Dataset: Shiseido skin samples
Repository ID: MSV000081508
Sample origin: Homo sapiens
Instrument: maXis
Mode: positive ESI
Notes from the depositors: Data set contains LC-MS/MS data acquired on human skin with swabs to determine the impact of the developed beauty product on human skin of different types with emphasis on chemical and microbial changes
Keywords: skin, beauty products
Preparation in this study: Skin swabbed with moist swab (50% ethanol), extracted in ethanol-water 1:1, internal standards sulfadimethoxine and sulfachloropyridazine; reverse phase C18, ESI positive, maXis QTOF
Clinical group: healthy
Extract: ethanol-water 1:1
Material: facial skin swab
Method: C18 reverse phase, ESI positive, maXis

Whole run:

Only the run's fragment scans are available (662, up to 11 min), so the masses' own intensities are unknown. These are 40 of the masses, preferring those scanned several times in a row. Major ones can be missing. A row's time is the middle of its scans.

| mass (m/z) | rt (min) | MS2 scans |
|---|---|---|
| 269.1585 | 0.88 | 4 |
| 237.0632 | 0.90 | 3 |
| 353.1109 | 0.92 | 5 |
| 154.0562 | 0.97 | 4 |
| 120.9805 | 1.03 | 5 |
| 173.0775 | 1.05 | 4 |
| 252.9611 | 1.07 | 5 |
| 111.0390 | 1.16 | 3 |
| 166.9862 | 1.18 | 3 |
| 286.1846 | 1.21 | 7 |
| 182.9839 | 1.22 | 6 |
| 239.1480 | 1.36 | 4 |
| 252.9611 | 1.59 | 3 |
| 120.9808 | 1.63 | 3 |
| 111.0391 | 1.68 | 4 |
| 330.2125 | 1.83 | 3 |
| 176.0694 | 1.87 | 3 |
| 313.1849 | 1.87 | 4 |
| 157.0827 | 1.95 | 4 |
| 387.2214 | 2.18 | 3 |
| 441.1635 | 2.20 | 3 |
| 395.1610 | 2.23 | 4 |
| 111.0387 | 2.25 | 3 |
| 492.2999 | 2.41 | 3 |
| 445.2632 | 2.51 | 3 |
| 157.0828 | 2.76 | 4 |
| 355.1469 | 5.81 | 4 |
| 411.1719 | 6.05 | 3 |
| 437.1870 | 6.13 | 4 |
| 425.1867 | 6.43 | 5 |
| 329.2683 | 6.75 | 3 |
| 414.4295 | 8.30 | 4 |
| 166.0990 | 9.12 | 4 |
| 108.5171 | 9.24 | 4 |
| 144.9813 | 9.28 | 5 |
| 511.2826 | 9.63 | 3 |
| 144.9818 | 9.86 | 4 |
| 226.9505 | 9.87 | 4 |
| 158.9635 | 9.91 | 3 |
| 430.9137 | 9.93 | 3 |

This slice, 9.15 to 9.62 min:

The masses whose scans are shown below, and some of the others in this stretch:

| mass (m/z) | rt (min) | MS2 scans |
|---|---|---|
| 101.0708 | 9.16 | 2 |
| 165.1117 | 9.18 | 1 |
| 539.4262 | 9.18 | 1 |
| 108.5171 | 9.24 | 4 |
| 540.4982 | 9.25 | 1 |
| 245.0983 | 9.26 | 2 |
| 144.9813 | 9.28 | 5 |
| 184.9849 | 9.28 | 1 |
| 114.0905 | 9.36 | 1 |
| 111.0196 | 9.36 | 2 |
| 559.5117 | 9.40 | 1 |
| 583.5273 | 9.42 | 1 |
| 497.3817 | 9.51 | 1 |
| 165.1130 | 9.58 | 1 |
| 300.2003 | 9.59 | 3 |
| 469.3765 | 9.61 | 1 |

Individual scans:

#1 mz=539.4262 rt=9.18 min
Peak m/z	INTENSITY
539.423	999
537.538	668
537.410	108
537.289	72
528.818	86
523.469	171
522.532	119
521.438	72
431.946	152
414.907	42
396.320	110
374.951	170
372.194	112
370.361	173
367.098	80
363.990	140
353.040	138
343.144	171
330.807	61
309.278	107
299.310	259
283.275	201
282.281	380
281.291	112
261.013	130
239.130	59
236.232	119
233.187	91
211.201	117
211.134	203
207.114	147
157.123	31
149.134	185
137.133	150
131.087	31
Small ions: 149.134 C11H17+, 137.133 C10H17+.

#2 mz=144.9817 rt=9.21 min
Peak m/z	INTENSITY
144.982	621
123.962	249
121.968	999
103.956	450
Reads as inorganic or metal-containing ion.

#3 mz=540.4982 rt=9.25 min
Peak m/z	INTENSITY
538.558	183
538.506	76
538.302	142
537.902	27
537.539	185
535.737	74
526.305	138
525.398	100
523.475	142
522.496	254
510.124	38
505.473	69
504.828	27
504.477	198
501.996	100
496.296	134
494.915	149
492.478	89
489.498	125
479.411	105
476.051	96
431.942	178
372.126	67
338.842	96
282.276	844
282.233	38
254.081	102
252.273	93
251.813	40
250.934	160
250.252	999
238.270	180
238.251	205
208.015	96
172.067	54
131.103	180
Ion formula C33H66NO4+; adduct and structure open. Some main peaks are unassigned, so the spectrum may be mixed.

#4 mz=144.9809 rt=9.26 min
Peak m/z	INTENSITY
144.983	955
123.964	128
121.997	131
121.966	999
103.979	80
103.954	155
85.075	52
Tentative composition C2H7ClO3P+. This scan alone may not settle the call. Some main peaks are unassigned, so the spectrum may be mixed.

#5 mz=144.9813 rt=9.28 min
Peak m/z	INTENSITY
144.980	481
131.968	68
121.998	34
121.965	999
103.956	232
Tentative composition C2H7ClO3P+. This scan alone may not settle the call. Some main peaks are unassigned, so the spectrum may be mixed.

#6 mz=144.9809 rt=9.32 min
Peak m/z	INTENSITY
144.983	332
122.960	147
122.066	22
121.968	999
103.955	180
Tentative composition C2H7ClO3P+. This scan alone may not settle the call. Some main peaks are unassigned, so the spectrum may be mixed.

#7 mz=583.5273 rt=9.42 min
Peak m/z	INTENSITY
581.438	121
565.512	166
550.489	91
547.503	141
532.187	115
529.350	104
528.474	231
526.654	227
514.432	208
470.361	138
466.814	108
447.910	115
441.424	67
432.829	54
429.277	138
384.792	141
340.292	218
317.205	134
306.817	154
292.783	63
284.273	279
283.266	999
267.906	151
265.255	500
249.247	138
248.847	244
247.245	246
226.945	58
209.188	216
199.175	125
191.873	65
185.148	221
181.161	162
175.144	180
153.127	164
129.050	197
Ion formula C36H71O5+; adduct and structure open. This scan alone may not settle the call.

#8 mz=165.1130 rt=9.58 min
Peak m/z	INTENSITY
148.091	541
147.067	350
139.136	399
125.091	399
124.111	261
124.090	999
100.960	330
Tentative composition C8H13N4+. This scan alone may not settle the call. Some main peaks are unassigned, so the spectrum may be mixed.

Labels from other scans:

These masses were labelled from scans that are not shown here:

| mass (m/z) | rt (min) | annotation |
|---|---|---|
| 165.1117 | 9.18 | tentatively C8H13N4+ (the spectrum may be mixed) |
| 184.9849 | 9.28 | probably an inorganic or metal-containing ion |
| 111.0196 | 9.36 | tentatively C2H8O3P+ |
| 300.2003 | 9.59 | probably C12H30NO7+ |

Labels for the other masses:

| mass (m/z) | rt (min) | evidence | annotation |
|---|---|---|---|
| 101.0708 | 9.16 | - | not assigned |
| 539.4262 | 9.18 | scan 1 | not assigned |
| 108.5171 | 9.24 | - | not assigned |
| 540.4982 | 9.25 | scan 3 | probably C33H66NO4+ (the spectrum may be mixed) |
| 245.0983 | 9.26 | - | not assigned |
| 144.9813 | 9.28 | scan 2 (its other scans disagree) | probably an inorganic or metal-containing ion |
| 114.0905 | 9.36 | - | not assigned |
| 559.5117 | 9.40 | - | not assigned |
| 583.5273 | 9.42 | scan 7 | probably C36H71O5+ |
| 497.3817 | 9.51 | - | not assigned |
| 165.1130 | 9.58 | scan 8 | tentatively C8H13N4+ (the spectrum may be mixed) |
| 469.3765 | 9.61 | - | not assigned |